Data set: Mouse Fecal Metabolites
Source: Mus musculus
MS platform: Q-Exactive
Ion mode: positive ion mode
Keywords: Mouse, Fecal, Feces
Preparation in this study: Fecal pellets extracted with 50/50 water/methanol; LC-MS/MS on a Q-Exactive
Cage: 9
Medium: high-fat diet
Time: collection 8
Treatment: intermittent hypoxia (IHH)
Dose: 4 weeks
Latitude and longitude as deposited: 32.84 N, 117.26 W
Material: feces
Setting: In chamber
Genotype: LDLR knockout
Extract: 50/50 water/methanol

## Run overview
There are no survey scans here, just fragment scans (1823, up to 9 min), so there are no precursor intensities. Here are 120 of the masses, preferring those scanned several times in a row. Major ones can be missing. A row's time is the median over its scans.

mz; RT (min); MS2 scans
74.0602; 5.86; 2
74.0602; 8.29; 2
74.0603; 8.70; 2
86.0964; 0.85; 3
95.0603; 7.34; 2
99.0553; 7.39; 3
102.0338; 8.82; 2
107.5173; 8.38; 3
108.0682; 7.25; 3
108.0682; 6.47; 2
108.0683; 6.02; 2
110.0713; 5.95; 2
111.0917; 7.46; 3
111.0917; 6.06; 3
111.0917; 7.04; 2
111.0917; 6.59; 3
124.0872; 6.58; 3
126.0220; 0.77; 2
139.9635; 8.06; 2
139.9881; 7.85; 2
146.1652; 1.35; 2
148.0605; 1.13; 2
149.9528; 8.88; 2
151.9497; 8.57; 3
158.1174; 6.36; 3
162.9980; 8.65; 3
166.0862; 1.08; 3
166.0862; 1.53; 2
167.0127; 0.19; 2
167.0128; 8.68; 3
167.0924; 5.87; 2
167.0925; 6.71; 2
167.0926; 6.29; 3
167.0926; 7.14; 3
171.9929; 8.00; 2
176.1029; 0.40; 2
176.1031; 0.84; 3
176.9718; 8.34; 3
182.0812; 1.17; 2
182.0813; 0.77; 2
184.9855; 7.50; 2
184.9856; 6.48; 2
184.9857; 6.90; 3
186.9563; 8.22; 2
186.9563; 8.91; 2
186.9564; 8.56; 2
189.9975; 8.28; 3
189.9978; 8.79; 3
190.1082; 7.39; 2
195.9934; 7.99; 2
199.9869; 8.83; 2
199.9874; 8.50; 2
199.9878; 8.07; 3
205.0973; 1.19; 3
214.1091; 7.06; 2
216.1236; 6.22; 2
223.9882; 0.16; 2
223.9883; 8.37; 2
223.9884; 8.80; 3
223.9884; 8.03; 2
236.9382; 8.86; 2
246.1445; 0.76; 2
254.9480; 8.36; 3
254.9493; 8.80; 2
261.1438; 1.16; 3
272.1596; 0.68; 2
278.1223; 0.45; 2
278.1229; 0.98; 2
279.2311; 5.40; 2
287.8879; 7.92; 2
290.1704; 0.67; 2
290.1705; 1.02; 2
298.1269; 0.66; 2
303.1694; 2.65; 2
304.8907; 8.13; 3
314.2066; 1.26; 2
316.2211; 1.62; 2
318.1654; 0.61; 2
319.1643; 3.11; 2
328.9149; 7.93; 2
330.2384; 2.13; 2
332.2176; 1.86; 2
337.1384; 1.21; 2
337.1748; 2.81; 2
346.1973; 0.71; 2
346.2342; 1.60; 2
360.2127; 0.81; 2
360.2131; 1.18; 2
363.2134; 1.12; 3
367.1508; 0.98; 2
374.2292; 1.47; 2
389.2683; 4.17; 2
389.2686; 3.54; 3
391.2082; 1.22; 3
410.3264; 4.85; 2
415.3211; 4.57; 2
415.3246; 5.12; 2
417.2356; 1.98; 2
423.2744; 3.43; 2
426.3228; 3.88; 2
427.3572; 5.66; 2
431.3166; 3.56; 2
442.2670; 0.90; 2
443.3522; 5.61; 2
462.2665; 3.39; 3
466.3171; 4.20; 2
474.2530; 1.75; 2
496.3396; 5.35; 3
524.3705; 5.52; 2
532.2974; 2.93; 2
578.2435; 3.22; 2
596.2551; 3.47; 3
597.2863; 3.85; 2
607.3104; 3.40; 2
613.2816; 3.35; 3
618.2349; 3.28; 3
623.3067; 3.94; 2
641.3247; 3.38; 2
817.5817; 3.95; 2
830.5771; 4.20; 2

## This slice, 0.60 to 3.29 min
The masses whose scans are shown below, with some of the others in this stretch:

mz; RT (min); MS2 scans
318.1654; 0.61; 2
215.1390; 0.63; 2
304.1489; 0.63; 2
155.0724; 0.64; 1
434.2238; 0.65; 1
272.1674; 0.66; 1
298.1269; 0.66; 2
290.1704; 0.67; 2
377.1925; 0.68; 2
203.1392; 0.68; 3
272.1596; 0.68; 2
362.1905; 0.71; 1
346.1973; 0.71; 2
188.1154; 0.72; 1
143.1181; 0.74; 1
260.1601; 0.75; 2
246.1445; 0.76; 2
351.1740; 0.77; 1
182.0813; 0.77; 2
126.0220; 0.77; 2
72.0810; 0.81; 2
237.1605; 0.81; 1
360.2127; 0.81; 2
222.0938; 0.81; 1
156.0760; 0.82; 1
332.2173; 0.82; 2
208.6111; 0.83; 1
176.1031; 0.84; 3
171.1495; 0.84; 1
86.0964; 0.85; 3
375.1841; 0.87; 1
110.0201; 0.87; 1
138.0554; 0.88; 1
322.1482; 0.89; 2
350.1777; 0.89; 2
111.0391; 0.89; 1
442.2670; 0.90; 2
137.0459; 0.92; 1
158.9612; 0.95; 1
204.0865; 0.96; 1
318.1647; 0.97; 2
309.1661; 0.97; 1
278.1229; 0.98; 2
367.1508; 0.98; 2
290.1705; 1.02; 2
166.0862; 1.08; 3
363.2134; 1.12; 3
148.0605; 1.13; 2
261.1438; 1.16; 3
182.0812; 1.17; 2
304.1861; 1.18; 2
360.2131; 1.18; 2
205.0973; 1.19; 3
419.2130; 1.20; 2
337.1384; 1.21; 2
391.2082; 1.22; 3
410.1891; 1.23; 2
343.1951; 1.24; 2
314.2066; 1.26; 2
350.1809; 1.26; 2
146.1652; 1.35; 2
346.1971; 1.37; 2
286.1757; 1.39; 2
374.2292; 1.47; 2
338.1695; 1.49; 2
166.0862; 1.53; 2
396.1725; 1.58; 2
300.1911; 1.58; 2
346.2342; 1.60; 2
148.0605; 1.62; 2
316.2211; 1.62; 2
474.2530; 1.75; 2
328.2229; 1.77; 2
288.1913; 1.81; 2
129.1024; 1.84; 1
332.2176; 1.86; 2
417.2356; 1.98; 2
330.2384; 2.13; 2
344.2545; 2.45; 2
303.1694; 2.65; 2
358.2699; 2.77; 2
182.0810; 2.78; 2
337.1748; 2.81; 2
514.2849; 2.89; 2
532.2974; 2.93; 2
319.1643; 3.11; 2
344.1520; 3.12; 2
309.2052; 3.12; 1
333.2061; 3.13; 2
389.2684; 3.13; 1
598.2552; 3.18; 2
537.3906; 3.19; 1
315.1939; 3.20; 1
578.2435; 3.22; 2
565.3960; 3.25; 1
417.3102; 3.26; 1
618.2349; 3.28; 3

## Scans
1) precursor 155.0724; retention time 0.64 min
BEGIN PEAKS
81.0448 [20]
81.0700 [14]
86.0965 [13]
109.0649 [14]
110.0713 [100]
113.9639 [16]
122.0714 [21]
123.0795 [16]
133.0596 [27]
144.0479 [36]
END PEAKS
No formula scored well. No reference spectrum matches.

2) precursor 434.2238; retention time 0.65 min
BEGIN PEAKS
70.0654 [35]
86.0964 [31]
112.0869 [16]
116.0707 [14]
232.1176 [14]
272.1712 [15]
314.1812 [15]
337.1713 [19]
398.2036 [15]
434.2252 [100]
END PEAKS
Ion C17H32N5O8+, likely [M+H]+ of C17H31N5O8; structure open. Class: Carboxylic acids and derivatives.
Possible structures for C17H31N5O8 [M+H]+ (probability):
N=C(N)NCCCC(NCC(=O)C(O)C(O)C(O)CO)C(=O)N1CCCC1C(=O)O (in silico) (0.15)
other (0.85)
Assigned peaks:
434.2252: C17H32N5O8+ precursor
398.2036: C17H28N5O6+ (2 H2O lost)
337.1713: C12H25N4O7+ (C5H7NO lost)
272.1712: C11H22N5O3+
232.1176: C10H18NO5+
116.0707: C5H10NO2+
112.0869: C5H10N3+
86.0964: C5H12N+
70.0654: C4H8N+

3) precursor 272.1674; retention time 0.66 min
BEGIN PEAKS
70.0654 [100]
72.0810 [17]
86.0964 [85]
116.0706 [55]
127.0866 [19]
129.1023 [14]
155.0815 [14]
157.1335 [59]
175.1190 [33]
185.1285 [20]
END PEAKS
Fragments with one fitting formula: 116.0706 C5H10NO2+, 86.0964 C5H12N+, 72.0810 C4H10N+, 70.0654 C4H8N+. Commonly read as 86.0964 (leucine or isoleucine immonium), 70.0654 (proline immonium), though other structures fit. No formula scored well. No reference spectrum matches.

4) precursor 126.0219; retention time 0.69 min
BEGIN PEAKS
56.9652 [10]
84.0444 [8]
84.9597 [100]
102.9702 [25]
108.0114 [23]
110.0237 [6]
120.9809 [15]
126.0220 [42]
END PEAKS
Composition C2H8NO3S+; not identified further. Some main peaks are unassigned, so the spectrum may be mixed.

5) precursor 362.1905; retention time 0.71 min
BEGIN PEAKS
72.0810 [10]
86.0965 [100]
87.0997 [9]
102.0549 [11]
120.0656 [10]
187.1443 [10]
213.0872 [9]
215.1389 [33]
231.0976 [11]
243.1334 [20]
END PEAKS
Ion C15H28N3O7+, likely [M+H]+ of C15H27N3O7; structure open. Class: Polypeptides.
Possible structures for C15H27N3O7 [M+H]+ (probability):
Leu-Glu-Thr, CC(C)CC(N)C(=O)NC(CCC(=O)O)C(=O)NC(C(=O)O)C(C)O (0.09)
Ile-Glu-Thr, CCC(C)C(N)C(=O)NC(CCC(=O)O)C(=O)NC(C(=O)O)C(C)O (0.05)
Leu-Thr-Glu, CC(C)CC(N)C(=O)NC(C(=O)NC(CCC(=O)O)C(=O)O)C(C)O (0.04)
other (0.82)
Assigned peaks:
243.1334: C11H19N2O4+
231.0976: C9H15N2O5+
215.1389: C10H19N2O3+
213.0872: C9H13N2O4+
187.1443: C9H19N2O2+
120.0656: C4H10NO3+
102.0549: C4H8NO2+
86.0965: C5H12N+
72.0810: C4H10N+

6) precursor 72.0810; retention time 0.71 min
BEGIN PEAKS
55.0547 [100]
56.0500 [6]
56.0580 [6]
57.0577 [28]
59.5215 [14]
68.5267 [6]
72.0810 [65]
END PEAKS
Tentative composition C4H10N+. Possibly formed in the source.
Assigned peaks:
72.0810: C4H10N+ precursor
56.0500: C3H6N+ (CH4 lost)
55.0547: C4H7+ (NH3 lost)

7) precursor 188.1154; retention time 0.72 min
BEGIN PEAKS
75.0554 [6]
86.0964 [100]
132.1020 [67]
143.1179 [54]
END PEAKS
Fragments with one fitting formula: 86.0964 C5H12N+, 75.0554 C2H7N2O+. Commonly read as 86.0964 (leucine or isoleucine immonium), though other structures fit. No formula scored well. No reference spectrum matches.

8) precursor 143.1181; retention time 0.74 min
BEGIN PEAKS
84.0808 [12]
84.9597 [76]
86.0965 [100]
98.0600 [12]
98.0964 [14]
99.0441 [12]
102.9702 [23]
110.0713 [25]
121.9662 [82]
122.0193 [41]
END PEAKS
Tentative composition C7H15N2O+. Some main peaks are unassigned, so the spectrum may be mixed.

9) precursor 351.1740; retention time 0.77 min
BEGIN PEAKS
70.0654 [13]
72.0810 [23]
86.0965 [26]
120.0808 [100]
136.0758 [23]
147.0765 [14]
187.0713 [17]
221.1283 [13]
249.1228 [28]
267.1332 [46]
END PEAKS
Ion C14H27N2O8+, likely [M+H]+ of C14H26N2O8; structure open.
Assigned peaks:
267.1332: C13H19N2O4+
249.1228: C13H17N2O3+
221.1283: C12H17N2O2+
187.0713: C7H11N2O4+
147.0765: C5H11N2O3+
136.0758: C8H10NO+
120.0808: C8H10N+
86.0965: C5H12N+
72.0810: C4H10N+
70.0654: C4H8N+

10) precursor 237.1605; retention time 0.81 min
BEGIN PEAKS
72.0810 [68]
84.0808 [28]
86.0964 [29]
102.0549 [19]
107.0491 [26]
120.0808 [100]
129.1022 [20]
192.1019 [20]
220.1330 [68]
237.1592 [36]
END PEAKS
[M+H]+ of C13H20N2O2; best candidate, uncertain: N-(4-aminobutyl)-3-(4-hydroxyphenyl)propanimidic acid, NCCCCNC(=O)CCc1ccc(O)cc1.
Possible structures for C13H20N2O2 [M+H]+ (probability):
N-(4-aminobutyl)-3-(4-hydroxyphenyl)propanimidic acid, NCCCCNC(=O)CCc1ccc(O)cc1 (0.61)
N-(4-aminobutyl)-3-(2-hydroxyphenyl)propanamide, NCCCCNC(=O)CCc1ccccc1O (0.05)
other (0.34)
Assigned peaks:
237.1592: C13H21N2O2+ precursor
220.1330: C13H18NO2+ (NH3 lost)
192.1019: C11H14NO2+ (C2H7N lost)
129.1022: C6H13N2O+
120.0808: C8H10N+
107.0491: C7H7O+
102.0549: C4H8NO2+
86.0964: C5H12N+
84.0808: C5H10N+
72.0810: C4H10N+

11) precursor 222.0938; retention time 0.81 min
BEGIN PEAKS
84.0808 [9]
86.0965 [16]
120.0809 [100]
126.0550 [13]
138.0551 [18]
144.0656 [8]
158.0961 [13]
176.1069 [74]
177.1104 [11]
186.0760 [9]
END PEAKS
Formula candidates: C12H16NOS+ 0.81. If right, neutral C12H15NOS, [M+H]+. If C12H16NOS+: fragments: 176.1069 C11H14NO+, 158.0961 C11H12N+, 120.0809 C8H10N+, 86.0965 C5H12N+, 84.0808 C5H10N+. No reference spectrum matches.

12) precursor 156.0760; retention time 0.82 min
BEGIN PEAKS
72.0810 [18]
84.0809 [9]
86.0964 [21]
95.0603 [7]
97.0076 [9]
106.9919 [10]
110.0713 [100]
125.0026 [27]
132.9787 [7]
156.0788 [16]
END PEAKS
Likely histidine, NC(Cc1c[nH]cn1)C(=O)O (C6H9N3O2, [M+H]+). Class: Carboxylic acids and derivatives.
Possible structures for C6H9N3O2 [M+H]+ (probability):
histidine, NC(Cc1c[nH]cn1)C(=O)O (0.76)
other (0.24)
Assigned peaks:
110.0713: C5H8N3+ histidine immonium
95.0603: C5H7N2+ (CH3NO2 lost)
84.0809: C5H10N+ (CN2O2 lost)
72.0810: C4H10N+ (C2N2O2 lost)

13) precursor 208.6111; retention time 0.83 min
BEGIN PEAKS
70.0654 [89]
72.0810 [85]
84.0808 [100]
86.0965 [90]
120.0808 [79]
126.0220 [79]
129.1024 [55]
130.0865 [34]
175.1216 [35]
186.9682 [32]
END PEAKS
No formula scored well. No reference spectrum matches.

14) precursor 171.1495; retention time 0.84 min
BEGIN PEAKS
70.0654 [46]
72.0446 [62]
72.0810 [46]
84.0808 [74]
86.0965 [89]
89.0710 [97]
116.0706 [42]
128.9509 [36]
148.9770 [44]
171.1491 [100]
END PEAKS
Ion C9H19N2O+, likely [M+H]+ of C9H18N2O; structure open.
Assigned peaks:
171.1491: C9H19N2O+ precursor
89.0710: C3H9N2O+ (C6H10 lost)
86.0965: C5H12N+ (C4H7NO lost)
84.0808: C5H10N+ (C4H9NO lost)
72.0810: C4H10N+ (C5H9NO lost)
72.0446: C3H6NO+ (C6H13N lost)
70.0654: C4H8N+

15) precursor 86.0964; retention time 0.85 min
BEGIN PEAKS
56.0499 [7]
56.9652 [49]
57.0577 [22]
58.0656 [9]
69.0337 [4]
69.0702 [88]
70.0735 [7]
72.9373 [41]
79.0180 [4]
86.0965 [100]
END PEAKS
Ion C5H12N+, likely [M+H]+ of C5H11N; structure open.
Possible structures for C5H11N [M+H]+ (probability):
Piperidine, C1CCNCC1 (0.16)
pentan-2-imine, CCCC(C)=N (0.07)
other (0.77)
Assigned peaks:
86.0965: C5H12N+ precursor
69.0702: C5H9+ (NH3 lost)
58.0656: C3H8N+ (C2H4 lost)
56.0499: C3H6N+ (C2H6 lost)

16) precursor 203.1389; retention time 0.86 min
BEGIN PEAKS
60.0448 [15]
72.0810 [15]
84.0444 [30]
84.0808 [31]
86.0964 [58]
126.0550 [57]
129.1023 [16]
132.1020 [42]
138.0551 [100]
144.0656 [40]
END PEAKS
Ion C9H19N2O3+, likely [M+H]+ of C9H18N2O3; structure open. Class: Carboxylic acids and derivatives.
Possible structures for C9H18N2O3 [M+H]+ (probability):
Ala-Ile, CCC(C)C(NC(=O)C(C)N)C(=O)O (0.07)
Ala-Leu, CC(C)CC(NC(=O)C(C)N)C(=O)O (0.06)
other (0.87)
Assigned peaks:
144.0656: C6H10NO3+ (C3H9N lost)
132.1020: C6H14NO2+ (C3H5NO lost)
129.1023: C6H13N2O+ (C3H6O2 lost)
126.0550: C6H8NO2+
86.0964: C5H12N+
84.0808: C5H10N+
84.0444: C4H6NO+
72.0810: C4H10N+
60.0448: C2H6NO+

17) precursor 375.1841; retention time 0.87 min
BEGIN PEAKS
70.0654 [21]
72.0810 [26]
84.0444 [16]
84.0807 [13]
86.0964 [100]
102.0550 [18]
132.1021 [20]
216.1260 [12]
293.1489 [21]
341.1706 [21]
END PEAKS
Tentative composition C15H27N4O7+.
Assigned peaks:
216.1260: C13H16N2O+•
132.1021: C6H14NO2+
102.0550: C4H8NO2+
86.0964: C5H12N+
84.0807: C5H10N+
84.0444: C4H6NO+
72.0810: C4H10N+
70.0654: C4H8N+

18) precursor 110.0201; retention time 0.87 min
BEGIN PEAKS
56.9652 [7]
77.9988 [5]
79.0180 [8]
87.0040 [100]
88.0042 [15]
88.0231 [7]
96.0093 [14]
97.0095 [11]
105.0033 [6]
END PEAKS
Likely inorganic or metal-containing ion. A better scan would help confirm this.

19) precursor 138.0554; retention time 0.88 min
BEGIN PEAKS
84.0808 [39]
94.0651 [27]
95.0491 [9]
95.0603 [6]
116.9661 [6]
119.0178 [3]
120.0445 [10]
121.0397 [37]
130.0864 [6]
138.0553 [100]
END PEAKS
Composition C7H8NO2+; not identified further.

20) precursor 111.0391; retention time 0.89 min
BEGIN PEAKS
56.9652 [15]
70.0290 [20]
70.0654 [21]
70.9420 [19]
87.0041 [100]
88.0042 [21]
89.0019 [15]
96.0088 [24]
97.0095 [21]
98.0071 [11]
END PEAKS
No formula scored well. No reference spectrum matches.

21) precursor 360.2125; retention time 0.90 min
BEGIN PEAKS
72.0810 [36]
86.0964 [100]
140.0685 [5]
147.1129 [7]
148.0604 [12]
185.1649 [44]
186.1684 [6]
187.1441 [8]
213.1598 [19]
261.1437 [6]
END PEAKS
Tentatively Leu-Val-Glu, CC(C)CC(N)C(=O)NC(C(=O)NC(CCC(=O)O)C(=O)O)C(C)C or a related isomer (C16H29N3O6, [M+H]+). Class: Polypeptides.
Possible structures for C16H29N3O6 [M+H]+ (probability):
Leu-Val-Glu, CC(C)CC(N)C(=O)NC(C(=O)NC(CCC(=O)O)C(=O)O)C(C)C (0.08)
Val-Leu-Glu, CC(C)CC(NC(=O)C(N)C(C)C)C(=O)NC(CCC(=O)O)C(=O)O (0.06)
other (0.86)
Assigned peaks:
261.1437: C11H21N2O5+ (C5H9NO lost)
213.1598: C11H21N2O2+
187.1441: C9H19N2O2+
185.1649: C10H21N2O+
148.0604: C5H10NO4+
147.1129: C6H15N2O2+
86.0964: C5H12N+
72.0810: C4H10N+

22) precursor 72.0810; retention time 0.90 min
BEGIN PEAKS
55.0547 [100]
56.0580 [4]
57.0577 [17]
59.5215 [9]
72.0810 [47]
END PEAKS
Tentative composition C4H10N+. Possibly formed in the source.
Assigned peaks:
72.0810: C4H10N+ precursor
55.0547: C4H7+ (NH3 lost)

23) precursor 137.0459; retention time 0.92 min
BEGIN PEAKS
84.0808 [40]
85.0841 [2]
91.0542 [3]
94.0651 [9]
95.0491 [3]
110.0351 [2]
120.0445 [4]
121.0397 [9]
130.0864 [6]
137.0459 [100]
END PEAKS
Ion C5H5N4O+, likely [M+H]+ of C5H4N4O; structure open.

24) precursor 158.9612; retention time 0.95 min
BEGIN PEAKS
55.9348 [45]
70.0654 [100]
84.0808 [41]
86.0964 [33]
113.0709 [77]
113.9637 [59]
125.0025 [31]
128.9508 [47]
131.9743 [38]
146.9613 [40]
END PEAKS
Reads as iron adduct ion (FeC3H5NO3+).

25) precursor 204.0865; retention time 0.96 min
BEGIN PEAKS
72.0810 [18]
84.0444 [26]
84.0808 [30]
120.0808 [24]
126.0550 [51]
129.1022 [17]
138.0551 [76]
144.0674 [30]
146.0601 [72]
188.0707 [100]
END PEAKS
Composition C8H14NO5+; not identified further.

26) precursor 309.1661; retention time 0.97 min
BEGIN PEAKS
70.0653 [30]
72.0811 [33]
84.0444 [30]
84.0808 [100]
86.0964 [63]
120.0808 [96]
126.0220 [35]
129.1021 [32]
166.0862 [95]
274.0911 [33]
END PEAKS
Precursor loses C6H12O6 to 129.1021. Fragments with one fitting formula: 86.0964 C5H12N+, 84.0808 C5H10N+, 84.0444 C4H6NO+, 72.0811 C4H10N+, 70.0653 C4H8N+. Commonly read as 86.0964 (leucine or isoleucine immonium), 84.0808 (lysine or pipecolate immonium), 84.0444 (glutamate or glutamine fragment), though other structures fit. Formula candidates: C12H25N2O7+ 0.15. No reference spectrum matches.

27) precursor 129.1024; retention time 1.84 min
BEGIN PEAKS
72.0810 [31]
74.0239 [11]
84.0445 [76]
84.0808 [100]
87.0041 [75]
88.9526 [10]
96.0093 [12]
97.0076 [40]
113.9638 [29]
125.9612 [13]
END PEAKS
Ion C6H13N2O+, likely [M+H]+ of C6H12N2O; structure open.
Assigned peaks:
84.0808: C5H10N+ (CH3NO lost)
84.0445: C4H6NO+ (C2H7N lost)
72.0810: C4H10N+ (C2H3NO lost)

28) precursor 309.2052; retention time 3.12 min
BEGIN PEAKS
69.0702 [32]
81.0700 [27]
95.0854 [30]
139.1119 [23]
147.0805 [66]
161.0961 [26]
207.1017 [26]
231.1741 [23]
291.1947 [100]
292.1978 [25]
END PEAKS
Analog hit: FA 18:2;O3 | [M+H-2H2O]+ | delta +15.9949 | +O. That gives C18H29O4+. The formula is firmer than the structure.
Assigned peaks:
291.1947: C18H27O3+ (H2O lost)
161.0961: C11H13O+
147.0805: C10H11O+
139.1119: C9H15O+
95.0854: C7H11+
81.0700: C6H9+
69.0702: C5H9+

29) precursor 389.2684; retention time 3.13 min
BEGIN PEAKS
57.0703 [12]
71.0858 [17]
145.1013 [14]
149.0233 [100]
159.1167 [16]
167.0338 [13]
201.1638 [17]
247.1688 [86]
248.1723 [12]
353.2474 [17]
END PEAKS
Composition C24H37O4+; not identified further.
Assigned peaks:
353.2474: C24H33O2+ (2 H2O lost)
247.1688: C16H23O2+
201.1638: C15H21+
167.0338: C8H7O4+
159.1167: C12H15+
149.0233: C8H5O3+
145.1013: C11H13+
71.0858: C5H11+
57.0703: C4H9+

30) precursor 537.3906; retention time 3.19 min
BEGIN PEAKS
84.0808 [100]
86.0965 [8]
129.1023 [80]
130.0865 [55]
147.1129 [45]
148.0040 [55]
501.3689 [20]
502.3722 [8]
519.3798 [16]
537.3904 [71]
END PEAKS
Ion C30H53N2O6+, likely [M+H]+ of C30H52N2O6; structure open.
Possible structures for C30H52N2O6 [M+H]+ (probability):
Lys-bMCA, CC(CCC(=O)NC(CCCCN)C(=O)O)C1CCC2C3C(O)C(O)C4CC(O)CCC4(C)C3CCC12C (in silico) (0.07)
Lys-CA, CC(CCC(=O)NC(CCCCN)C(=O)O)C1CCC2C3C(O)CC4CC(O)CCC4(C)C3CC(O)C12C (0.05)
other (0.88)
Assigned peaks:
537.3904: C30H53N2O6+ precursor
519.3798: C30H51N2O5+ (H2O lost)
501.3689: C30H49N2O4+ (2 H2O lost)
147.1129: C6H15N2O2+
130.0865: C6H12NO2+
129.1023: C6H13N2O+
86.0965: C5H12N+
84.0808: C5H10N+

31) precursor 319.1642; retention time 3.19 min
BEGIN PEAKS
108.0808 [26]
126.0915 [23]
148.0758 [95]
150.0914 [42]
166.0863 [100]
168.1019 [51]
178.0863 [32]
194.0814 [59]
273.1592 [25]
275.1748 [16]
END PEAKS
Ion C17H23N2O4+, likely [M+H]+ of C17H22N2O4; structure open.
Assigned peaks:
275.1748: C16H23N2O2+ (CO2 lost)
273.1592: C16H21N2O2+ (CH2O2 lost)
194.0814: C10H12NO3+
178.0863: C10H12NO2+
168.1019: C9H14NO2+
166.0863: C9H12NO2+
150.0914: C9H12NO+
148.0758: C9H10NO+
126.0915: C7H12NO+
108.0808: C7H10N+

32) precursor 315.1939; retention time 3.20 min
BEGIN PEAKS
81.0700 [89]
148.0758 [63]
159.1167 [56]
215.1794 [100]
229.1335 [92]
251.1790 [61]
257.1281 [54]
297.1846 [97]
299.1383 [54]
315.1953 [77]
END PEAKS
Composition C20H27O3+; not identified further.
Assigned peaks:
315.1953: C20H27O3+ precursor
297.1846: C20H25O2+ (H2O lost)
251.1790: C19H23+ (CH2O2 + H2O lost)
215.1794: C16H23+
159.1167: C12H15+
81.0700: C6H9+

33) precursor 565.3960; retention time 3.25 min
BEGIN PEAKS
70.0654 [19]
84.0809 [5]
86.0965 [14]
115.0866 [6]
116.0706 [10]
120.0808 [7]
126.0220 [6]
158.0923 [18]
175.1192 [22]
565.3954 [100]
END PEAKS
[M+H]+ of C30H52N4O6: Arg-CA, CC(CCC(=O)NC(CCCNC(=N)N)C(=O)O)C1CCC2C3C(O)CC4CC(O)CCC4(C)C3CC(O)C12C, or an isomer much like it. Class: Steroids and steroid derivatives.
Assigned peaks:
565.3954: C30H53N4O6+ precursor
175.1192: C6H15N4O2+
158.0923: C6H12N3O2+
120.0808: C8H10N+
116.0706: C5H10NO2+
115.0866: C5H11N2O+
86.0965: C5H12N+
84.0809: C5H10N+
70.0654: C4H8N+

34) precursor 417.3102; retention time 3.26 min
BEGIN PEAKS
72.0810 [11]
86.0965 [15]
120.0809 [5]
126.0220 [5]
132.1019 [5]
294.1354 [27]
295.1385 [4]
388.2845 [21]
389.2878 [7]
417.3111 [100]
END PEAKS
Fragments with one fitting formula: 120.0809 C8H10N+, 86.0965 C5H12N+, 72.0810 C4H10N+. Commonly read as 120.0809 (phenylalanine immonium), 86.0965 (leucine or isoleucine immonium), though other structures fit. No formula scored well. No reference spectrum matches.

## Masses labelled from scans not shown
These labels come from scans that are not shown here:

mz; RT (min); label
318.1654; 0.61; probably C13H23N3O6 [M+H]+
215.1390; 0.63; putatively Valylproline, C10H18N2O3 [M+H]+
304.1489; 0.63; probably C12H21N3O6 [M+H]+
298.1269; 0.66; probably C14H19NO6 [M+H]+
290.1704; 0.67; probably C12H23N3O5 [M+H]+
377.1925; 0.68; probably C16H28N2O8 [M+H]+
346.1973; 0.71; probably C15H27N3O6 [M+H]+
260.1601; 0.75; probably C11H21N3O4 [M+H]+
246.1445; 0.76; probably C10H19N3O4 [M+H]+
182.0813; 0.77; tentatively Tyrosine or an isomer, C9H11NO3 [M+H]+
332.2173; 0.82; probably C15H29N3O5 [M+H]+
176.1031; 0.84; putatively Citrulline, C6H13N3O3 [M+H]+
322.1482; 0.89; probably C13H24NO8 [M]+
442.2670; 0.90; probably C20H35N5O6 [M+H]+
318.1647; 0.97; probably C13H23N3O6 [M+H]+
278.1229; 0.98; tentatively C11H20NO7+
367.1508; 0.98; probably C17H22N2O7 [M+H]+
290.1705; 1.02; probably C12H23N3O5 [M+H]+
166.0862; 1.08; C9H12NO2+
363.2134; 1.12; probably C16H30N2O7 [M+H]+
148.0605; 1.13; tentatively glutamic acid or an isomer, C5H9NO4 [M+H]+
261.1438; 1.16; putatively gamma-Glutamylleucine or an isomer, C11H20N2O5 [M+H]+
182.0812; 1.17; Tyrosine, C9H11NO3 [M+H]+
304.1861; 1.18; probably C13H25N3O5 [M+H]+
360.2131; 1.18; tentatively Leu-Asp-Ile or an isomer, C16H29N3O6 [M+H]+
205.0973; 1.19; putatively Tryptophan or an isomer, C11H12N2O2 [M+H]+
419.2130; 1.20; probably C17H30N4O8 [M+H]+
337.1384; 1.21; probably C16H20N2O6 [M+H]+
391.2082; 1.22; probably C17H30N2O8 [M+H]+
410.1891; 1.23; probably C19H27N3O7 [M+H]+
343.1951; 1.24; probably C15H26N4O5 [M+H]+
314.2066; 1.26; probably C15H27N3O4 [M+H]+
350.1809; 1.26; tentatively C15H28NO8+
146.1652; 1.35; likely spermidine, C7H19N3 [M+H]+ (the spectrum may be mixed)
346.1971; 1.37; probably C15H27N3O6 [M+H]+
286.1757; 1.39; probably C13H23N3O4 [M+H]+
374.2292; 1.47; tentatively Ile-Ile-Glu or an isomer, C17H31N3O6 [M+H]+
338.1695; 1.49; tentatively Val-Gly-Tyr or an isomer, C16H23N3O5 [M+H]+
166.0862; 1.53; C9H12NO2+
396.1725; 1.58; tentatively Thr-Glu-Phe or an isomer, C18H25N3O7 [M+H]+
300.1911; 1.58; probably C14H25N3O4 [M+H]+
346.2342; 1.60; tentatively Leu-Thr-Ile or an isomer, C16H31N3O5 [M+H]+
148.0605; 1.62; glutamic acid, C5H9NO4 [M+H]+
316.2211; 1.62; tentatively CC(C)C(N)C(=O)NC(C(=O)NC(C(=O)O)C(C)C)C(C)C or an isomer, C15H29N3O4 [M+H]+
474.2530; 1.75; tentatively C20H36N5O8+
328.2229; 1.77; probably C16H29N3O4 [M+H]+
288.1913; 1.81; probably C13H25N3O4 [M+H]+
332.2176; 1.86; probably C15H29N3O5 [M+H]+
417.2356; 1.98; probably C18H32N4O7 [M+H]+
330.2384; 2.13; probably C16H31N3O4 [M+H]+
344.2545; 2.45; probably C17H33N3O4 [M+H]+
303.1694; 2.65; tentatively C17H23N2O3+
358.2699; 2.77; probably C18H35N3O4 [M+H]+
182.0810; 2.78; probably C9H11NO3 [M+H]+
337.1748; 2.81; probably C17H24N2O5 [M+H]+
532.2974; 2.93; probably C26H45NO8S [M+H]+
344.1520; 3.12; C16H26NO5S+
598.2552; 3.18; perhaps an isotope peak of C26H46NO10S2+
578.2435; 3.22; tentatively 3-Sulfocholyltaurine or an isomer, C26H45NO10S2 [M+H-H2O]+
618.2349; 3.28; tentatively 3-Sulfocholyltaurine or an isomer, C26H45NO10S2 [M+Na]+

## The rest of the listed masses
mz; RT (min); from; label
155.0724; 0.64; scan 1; unknown
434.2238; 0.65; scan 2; probably C17H31N5O8 [M+H]+
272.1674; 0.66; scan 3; unknown
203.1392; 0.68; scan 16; probably C9H18N2O3 [M+H]+
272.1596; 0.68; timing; probably [M+H-H2O]+ of the molecule that gives 290.1704 (C12H23N3O5)
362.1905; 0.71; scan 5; probably C15H27N3O7 [M+H]+
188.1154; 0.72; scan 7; unknown
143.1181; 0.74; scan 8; tentatively C7H15N2O+ (the spectrum may be mixed)
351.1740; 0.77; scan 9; probably C14H26N2O8 [M+H]+
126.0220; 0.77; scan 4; probably C2H8NO3S+ (the spectrum may be mixed)
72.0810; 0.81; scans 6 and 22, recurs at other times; tentatively C4H10N+ (perhaps background, or a peak's tail)
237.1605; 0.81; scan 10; tentatively N-(4-aminobutyl)-3-(4-hydroxyphenyl)propanimidic acid, C13H20N2O2 [M+H]+
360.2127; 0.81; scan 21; tentatively Leu-Val-Glu or an isomer, C16H29N3O6 [M+H]+
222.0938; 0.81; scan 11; unknown
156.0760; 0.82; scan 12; likely histidine, C6H9N3O2 [M+H]+
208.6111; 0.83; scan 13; unknown
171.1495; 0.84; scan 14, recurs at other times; probably C9H18N2O [M+H]+ (perhaps background, or a peak's tail)
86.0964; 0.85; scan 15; probably C5H11N [M+H]+
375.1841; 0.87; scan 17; tentatively C15H27N4O7+
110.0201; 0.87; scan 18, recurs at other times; probably an inorganic or metal-containing ion (perhaps background, or a peak's tail)
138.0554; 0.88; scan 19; probably C7H8NO2+
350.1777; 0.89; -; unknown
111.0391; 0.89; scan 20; unknown
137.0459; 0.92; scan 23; probably C5H4N4O [M+H]+
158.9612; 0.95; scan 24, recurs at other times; probably an iron adduct ion (perhaps background, or a peak's tail)
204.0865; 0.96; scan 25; probably C8H14NO5+
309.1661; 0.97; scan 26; unknown
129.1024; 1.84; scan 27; probably C6H12N2O [M+H]+
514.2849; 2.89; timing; probably [M+H-H2O]+ of the molecule that gives 532.2974 (C26H45NO8S)
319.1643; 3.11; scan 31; probably C17H22N2O4 [M+H]+
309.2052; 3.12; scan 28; C18H29O4+
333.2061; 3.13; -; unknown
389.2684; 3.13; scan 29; C24H37O4+
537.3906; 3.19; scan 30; probably C30H52N2O6 [M+H]+
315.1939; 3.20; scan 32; C20H27O3+
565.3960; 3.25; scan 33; Arg-CA or an isomer, C30H52N4O6 [M+H]+
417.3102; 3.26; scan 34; unknown

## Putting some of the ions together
- At 0.67 min, 2 masses probably come from one molecule, C12H23N3O5: 290.1704 [M+H]+ and 272.1596 [M+H-H2O]+.
- At 2.93 min, 2 masses probably come from one molecule, C26H45NO8S: 532.2974 [M+H]+ and 514.2849 [M+H-H2O]+.